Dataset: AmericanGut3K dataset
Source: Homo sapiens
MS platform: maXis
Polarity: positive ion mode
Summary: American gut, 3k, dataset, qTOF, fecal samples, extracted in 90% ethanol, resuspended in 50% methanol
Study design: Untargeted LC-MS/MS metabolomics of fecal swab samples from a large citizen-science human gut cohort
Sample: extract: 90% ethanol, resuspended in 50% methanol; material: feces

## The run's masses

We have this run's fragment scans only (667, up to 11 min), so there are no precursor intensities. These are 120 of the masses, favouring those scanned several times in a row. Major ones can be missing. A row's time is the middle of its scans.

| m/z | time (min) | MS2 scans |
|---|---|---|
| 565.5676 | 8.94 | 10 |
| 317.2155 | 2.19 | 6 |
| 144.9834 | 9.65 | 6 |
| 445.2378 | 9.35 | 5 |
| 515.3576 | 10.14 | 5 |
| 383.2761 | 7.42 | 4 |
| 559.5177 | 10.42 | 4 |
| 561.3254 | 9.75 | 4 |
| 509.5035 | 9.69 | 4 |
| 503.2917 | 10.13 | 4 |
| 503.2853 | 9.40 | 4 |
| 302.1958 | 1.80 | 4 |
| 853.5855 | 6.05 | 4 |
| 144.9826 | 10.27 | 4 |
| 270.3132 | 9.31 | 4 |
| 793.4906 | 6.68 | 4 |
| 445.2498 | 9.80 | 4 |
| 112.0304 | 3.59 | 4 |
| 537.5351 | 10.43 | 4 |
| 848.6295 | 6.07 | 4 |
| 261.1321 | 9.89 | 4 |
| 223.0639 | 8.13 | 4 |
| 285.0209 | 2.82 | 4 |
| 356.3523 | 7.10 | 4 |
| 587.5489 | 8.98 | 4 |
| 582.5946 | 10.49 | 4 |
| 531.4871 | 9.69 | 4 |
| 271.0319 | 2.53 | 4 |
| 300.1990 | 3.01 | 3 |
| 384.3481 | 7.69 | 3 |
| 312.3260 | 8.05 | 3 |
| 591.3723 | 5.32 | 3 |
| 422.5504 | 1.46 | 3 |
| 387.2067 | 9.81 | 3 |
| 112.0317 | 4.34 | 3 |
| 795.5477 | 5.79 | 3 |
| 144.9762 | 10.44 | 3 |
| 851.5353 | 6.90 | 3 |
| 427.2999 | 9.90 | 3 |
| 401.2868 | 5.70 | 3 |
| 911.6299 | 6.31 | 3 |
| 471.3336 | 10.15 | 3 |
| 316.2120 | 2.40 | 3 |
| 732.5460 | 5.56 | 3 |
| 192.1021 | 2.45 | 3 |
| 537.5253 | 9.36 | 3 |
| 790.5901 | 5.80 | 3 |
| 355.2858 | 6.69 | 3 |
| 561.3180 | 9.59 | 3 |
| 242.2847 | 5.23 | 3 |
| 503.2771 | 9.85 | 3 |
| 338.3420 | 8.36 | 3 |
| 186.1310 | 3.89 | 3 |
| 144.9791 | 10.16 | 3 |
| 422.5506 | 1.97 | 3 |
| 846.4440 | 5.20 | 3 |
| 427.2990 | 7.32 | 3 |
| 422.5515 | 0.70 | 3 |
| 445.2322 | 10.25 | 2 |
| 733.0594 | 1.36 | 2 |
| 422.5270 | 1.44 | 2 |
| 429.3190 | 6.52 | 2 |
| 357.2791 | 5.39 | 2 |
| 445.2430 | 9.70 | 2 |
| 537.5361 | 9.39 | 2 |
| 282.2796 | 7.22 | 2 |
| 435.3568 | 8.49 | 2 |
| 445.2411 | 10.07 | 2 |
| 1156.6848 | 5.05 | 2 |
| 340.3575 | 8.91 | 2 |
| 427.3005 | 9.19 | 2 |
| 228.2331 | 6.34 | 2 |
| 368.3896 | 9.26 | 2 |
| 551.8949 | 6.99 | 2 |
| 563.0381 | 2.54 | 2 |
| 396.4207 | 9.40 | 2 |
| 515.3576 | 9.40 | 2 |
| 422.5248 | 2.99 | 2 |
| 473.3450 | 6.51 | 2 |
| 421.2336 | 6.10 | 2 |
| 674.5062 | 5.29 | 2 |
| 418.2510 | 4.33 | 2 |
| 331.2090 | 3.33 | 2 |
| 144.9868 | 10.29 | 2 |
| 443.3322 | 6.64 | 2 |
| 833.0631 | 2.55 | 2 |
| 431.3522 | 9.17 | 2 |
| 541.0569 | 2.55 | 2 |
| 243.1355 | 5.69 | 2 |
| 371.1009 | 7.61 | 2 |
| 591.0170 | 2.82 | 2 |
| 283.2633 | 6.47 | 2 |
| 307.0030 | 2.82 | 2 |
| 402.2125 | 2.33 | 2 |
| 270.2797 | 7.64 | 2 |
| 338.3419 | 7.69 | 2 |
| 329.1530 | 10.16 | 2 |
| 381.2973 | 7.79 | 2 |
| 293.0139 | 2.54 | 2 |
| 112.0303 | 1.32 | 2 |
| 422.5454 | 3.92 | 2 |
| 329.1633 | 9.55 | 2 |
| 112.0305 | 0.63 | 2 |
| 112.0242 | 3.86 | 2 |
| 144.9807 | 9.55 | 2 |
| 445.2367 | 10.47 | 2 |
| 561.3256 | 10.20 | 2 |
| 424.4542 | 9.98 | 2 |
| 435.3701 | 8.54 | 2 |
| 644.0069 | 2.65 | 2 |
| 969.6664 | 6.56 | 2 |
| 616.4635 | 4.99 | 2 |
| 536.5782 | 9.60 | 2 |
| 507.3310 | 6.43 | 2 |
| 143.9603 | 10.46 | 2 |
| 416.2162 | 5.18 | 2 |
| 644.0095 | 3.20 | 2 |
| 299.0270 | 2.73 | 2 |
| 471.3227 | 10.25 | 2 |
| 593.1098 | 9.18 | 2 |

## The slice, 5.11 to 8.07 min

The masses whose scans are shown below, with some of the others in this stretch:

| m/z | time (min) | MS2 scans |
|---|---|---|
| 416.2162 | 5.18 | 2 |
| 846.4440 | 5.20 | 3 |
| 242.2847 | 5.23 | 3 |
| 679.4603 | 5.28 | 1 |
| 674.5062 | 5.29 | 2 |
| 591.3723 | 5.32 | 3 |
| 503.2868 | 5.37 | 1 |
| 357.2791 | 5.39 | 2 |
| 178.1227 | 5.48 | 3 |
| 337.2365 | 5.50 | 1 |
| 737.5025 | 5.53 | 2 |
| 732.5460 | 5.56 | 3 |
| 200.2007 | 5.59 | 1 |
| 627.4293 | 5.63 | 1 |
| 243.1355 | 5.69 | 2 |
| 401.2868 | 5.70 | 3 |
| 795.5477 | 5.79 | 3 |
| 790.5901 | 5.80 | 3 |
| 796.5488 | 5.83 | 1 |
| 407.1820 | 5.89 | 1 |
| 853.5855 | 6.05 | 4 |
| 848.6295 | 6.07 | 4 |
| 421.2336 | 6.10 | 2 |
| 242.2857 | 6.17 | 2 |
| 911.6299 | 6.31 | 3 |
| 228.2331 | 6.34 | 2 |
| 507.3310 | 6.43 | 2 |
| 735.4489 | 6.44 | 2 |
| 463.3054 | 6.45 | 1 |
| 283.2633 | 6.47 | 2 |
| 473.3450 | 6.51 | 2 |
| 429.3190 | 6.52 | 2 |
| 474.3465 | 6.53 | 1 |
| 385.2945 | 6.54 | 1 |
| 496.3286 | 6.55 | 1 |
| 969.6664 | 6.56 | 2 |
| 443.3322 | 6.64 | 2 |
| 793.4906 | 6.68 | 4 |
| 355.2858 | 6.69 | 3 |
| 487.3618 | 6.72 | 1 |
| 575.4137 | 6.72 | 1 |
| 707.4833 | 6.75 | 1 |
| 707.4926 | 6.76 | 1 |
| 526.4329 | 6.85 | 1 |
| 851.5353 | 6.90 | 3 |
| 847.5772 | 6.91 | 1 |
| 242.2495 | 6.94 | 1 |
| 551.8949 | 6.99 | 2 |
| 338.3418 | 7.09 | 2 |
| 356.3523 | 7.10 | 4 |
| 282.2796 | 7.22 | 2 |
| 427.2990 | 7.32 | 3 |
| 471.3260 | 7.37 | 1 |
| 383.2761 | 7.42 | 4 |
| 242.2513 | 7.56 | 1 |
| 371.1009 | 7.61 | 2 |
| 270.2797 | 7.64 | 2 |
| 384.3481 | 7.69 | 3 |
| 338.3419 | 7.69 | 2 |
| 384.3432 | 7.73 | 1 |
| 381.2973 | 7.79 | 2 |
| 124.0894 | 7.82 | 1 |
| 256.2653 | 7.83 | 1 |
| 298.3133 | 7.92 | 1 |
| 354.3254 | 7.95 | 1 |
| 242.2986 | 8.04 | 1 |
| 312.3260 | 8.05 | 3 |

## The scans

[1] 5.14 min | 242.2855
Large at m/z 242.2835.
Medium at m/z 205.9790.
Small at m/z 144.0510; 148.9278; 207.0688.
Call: Ion formula probably C16H36N+. This scan alone may not settle the call.

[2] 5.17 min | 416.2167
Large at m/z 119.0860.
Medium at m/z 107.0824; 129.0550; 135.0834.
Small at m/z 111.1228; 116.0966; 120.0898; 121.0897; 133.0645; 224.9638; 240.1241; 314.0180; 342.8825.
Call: Fragments with one fitting formula: 129.0550 C6H9O3+, 119.0860 C9H11+.

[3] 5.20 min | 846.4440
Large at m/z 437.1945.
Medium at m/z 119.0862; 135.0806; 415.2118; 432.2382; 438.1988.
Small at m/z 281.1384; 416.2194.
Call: Ion formula probably C48H64NO12+. Another ion of the same compound would help confirm this. Confidence 0.73.
Assigned peaks:
119.0862 = C9H11+
135.0806 = C9H11O+
281.1384 = C15H21O5+
415.2118 = C24H31O6+
416.2194 = C27H30NO3+
432.2382 = C24H34NO6+
437.1945 = C26H29O6+

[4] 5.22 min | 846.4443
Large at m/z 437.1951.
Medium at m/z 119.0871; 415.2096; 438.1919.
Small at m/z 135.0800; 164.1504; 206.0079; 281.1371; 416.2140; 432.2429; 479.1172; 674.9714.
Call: Ion formula probably C48H64NO12+. Another ion of the same compound would help confirm this. Confidence 0.74.
Assigned peaks:
135.0800 = C9H11O+
281.1371 = C15H21O5+
415.2096 = C24H31O6+
432.2429 = C17H38NO11+
437.1951 = C26H29O6+
438.1919 = C25H28NO6+
479.1172 = C22H23O12+

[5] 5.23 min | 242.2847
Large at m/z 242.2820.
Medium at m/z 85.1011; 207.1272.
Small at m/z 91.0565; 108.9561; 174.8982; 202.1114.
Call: Ion formula C16H36N+; adduct and structure open.

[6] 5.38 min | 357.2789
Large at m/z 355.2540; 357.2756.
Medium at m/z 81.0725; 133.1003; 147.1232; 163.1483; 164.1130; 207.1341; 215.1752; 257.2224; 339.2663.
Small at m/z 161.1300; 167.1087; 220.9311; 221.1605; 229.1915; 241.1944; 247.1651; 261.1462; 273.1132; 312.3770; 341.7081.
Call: Ion formula probably C24H37O2+.

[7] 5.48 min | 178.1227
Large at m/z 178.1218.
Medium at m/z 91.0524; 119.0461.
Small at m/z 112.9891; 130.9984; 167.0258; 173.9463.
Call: Ion formula C11H16NO+; adduct and structure open.

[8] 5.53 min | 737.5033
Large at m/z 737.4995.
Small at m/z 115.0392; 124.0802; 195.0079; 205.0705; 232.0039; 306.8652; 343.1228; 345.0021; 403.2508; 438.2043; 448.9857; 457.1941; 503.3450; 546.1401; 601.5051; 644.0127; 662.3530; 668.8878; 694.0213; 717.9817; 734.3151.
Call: Ion formula probably C36H74NaO13+. Another ion of the same compound would help confirm this.

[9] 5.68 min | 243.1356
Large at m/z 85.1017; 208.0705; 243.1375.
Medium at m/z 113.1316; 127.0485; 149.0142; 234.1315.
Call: Ion formula probably C14H20NaO2+. This scan alone may not settle the call. Confidence 0.83.
Assigned peaks:
85.1017 = C6H13+
113.1316 = C8H17+
243.1375 = precursor

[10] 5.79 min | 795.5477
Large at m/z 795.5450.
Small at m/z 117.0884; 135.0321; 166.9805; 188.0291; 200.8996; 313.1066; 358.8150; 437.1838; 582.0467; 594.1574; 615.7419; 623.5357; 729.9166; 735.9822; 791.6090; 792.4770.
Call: Ion formula probably C39H80NaO14+. Another ion of the same compound would help confirm this.

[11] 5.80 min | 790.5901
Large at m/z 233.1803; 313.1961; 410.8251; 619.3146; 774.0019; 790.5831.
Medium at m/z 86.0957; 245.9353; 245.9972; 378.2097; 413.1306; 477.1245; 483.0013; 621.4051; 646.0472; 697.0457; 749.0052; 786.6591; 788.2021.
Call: Ion formula probably C39H84NO14+. This scan alone may not settle the call. Some main peaks are unassigned, so the spectrum may be mixed.

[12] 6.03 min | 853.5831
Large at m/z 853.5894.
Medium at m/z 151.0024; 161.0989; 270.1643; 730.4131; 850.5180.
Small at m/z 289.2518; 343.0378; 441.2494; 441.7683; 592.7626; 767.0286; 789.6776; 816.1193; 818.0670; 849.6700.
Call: Ion formula probably C42H86NaO15+. Another ion of the same compound would help confirm this.

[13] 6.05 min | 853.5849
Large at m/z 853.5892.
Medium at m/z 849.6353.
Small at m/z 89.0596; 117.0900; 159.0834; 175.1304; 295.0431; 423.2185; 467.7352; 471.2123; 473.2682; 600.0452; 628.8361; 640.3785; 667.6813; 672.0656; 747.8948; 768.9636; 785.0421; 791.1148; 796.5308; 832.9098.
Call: Ion formula C42H86NaO15+; adduct and structure open. Another ion of the same compound would help confirm this.

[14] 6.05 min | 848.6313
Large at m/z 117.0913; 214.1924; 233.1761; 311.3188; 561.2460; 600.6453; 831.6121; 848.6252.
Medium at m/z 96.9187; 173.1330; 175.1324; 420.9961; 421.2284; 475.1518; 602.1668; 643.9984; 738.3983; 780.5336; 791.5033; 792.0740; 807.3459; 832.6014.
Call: Ion formula probably C42H90NO15+. This scan alone may not settle the call.

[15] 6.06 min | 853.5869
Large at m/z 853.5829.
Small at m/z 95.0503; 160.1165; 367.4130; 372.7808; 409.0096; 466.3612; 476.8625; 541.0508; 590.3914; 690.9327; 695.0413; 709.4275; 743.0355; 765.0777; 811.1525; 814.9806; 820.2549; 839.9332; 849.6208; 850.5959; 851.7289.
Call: Ion formula probably C42H86NaO15+. Another ion of the same compound would help confirm this.

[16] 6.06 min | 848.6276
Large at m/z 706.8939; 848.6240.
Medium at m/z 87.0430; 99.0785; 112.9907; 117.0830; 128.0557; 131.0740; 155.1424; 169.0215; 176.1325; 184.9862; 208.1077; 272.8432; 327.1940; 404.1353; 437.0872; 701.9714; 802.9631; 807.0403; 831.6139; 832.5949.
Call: Ion formula probably C42H90NO15+. This scan alone may not settle the call.

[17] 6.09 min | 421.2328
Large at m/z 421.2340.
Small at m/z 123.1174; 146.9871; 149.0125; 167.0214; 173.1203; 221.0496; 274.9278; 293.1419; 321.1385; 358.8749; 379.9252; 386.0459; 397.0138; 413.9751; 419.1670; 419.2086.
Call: Ion formula C18H39NaO7P+; adduct and structure open.

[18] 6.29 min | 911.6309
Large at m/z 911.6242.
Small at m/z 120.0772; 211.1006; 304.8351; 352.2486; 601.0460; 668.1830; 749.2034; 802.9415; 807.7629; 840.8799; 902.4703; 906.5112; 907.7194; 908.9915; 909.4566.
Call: Ion formula probably C45H92NaO16+. Another ion of the same compound would help confirm this.

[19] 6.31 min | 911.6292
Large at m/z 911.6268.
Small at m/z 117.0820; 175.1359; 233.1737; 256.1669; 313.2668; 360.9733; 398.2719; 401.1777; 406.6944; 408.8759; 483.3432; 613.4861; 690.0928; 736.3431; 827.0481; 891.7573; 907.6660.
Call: Ion formula C45H92NaO16+; adduct and structure open. Another ion of the same compound would help confirm this.

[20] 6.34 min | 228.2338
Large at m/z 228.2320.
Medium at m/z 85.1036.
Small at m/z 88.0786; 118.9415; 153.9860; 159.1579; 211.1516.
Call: Ion formula probably C14H30NO+. This scan alone may not settle the call.

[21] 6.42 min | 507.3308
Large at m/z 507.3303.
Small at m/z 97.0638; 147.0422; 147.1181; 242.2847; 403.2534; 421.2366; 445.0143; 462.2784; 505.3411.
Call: Ion formula probably C27H48NaO7+. This scan alone may not settle the call.

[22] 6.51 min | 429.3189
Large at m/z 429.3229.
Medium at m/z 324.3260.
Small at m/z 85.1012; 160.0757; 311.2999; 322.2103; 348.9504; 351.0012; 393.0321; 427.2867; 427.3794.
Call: Ion formula probably C24H45O6+. This scan alone may not settle the call.

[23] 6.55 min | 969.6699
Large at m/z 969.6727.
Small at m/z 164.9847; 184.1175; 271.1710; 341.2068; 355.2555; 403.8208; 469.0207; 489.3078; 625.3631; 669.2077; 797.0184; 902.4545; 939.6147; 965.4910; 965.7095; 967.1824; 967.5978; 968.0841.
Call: Ion formula C48H98NaO17+; adduct and structure open. Another ion of the same compound would help confirm this.

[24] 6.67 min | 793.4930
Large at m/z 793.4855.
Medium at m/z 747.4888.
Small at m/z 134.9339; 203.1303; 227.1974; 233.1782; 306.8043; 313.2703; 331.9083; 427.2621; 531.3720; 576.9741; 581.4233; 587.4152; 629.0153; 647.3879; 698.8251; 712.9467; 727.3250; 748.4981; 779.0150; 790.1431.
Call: Ion formula C38H74NaO15+; adduct and structure open. Another ion of the same compound would help confirm this.

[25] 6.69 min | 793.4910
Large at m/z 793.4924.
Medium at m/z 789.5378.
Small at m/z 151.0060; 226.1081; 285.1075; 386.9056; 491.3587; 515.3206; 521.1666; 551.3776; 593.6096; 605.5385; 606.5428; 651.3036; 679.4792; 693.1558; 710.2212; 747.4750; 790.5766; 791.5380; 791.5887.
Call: Ion formula C38H74NaO15+; adduct and structure open. Another ion of the same compound would help confirm this.

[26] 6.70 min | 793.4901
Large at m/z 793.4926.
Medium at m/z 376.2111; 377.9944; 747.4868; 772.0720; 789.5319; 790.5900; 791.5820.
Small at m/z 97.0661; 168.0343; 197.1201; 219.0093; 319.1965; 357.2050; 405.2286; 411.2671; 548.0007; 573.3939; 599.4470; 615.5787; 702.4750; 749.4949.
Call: Ion formula C38H74NaO15+; adduct and structure open. Another ion of the same compound would help confirm this.

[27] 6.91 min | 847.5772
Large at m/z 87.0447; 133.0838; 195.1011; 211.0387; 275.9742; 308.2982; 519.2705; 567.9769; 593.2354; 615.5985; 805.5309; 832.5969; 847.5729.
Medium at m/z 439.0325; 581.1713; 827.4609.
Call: Ion formula probably C42H85O16+. What was isolated is the M+2 isotope of that ion.

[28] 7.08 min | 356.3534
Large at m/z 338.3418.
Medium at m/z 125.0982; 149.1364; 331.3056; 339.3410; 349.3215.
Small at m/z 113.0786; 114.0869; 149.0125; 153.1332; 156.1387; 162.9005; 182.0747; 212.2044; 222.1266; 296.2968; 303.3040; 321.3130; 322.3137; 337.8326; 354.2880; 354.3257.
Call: Ion formula probably C22H46NO2+. Confidence 0.84.
Assigned peaks:
156.1387 = C9H18NO+
303.3040 = C22H39+ (2 H2O + NH3 lost)
321.3130 = C22H41O+ (H2O + NH3 lost)
338.3418 = C22H44NO+ (H2O lost)

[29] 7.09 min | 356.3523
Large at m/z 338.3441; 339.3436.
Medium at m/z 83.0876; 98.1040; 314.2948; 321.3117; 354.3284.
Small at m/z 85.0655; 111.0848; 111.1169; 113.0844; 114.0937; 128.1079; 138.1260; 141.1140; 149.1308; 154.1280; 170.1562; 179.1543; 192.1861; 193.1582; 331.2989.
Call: Ion formula C22H46NO2+; adduct and structure open. This scan alone may not settle the call.

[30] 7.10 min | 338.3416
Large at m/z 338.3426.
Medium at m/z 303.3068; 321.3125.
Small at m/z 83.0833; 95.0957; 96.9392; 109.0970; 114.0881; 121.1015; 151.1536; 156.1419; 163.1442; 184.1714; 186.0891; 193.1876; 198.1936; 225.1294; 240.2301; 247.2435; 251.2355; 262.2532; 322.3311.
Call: Ion formula C22H44NO+; adduct and structure open.

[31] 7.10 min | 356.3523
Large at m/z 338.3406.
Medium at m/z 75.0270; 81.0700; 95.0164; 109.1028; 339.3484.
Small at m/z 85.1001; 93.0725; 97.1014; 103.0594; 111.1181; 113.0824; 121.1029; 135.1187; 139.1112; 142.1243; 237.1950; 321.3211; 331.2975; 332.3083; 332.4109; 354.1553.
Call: C22H46NO2+; most likely C22H45NO2 as [M+H]+. No structure assigned. Confidence 0.84.
Assigned peaks:
81.0700 = C6H9+
85.1001 = C6H13+
97.1014 = C7H13+
139.1112 = C9H15O+
338.3406 = C22H44NO+ (H2O lost)

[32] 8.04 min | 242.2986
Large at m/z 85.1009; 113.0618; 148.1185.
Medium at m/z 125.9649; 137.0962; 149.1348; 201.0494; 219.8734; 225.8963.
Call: Unknown.

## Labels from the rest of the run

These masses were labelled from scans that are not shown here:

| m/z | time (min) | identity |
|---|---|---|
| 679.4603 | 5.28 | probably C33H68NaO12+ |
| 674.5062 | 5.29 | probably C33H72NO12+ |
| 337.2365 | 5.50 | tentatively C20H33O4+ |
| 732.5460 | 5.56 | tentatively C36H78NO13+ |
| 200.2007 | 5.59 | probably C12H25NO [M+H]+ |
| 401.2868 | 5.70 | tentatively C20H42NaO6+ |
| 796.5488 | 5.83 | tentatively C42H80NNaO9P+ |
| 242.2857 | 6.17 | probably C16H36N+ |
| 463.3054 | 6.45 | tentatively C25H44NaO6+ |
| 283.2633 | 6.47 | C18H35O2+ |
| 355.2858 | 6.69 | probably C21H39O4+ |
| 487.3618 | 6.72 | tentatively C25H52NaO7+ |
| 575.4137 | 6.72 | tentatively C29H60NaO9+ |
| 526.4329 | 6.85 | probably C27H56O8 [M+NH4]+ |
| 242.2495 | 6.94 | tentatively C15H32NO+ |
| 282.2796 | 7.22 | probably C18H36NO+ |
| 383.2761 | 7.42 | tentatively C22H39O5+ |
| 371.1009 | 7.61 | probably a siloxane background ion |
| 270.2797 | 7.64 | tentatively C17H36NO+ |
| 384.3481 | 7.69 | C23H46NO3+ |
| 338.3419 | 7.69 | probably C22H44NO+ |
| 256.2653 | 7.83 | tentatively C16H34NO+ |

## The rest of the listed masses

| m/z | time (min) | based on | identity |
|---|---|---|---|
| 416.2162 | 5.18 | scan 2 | unknown |
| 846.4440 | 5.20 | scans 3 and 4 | tentatively C48H64NO12+ |
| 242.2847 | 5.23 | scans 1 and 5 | tentatively C16H36N+ |
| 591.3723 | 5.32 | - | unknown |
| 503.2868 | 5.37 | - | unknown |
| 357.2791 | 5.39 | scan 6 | tentatively C24H37O2+ |
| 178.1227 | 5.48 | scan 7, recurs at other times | probably C11H16NO+ (perhaps background, or a peak's tail) |
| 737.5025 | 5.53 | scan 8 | tentatively C36H74NaO13+ |
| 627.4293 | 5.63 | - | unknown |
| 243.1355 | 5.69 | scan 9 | tentatively C14H20NaO2+ |
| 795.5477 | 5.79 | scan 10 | tentatively C39H80NaO14+ |
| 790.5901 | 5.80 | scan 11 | tentatively C39H84NO14+ (the spectrum may be mixed) |
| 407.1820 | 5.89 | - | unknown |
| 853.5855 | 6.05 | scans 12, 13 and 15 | tentatively C42H86NaO15+ |
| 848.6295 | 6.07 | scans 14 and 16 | tentatively C42H90NO15+ |
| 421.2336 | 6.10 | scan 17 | probably C18H39NaO7P+ |
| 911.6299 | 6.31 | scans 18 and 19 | tentatively C45H92NaO16+ |
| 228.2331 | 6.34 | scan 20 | tentatively C14H30NO+ |
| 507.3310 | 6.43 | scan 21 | tentatively C27H48NaO7+ |
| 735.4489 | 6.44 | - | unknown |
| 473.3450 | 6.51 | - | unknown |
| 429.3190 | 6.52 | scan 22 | tentatively C24H45O6+ |
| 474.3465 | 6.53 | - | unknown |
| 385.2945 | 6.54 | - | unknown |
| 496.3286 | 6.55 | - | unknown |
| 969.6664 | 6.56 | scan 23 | probably C48H98NaO17+ |
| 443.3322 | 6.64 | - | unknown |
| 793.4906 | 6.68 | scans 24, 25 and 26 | probably C38H74NaO15+ |
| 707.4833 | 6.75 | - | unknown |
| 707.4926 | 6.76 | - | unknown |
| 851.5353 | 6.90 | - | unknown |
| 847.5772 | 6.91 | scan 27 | perhaps an isotope peak of C42H85O16+ |
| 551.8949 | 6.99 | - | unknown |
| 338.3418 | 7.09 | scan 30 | probably C22H44NO+ |
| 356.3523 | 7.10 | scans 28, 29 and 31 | probably C22H45NO2 [M+H]+ |
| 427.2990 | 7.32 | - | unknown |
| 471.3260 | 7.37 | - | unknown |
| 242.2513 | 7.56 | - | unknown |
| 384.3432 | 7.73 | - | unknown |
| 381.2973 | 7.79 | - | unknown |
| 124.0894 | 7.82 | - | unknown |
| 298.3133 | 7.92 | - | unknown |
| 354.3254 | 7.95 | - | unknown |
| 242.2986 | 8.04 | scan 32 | unknown |
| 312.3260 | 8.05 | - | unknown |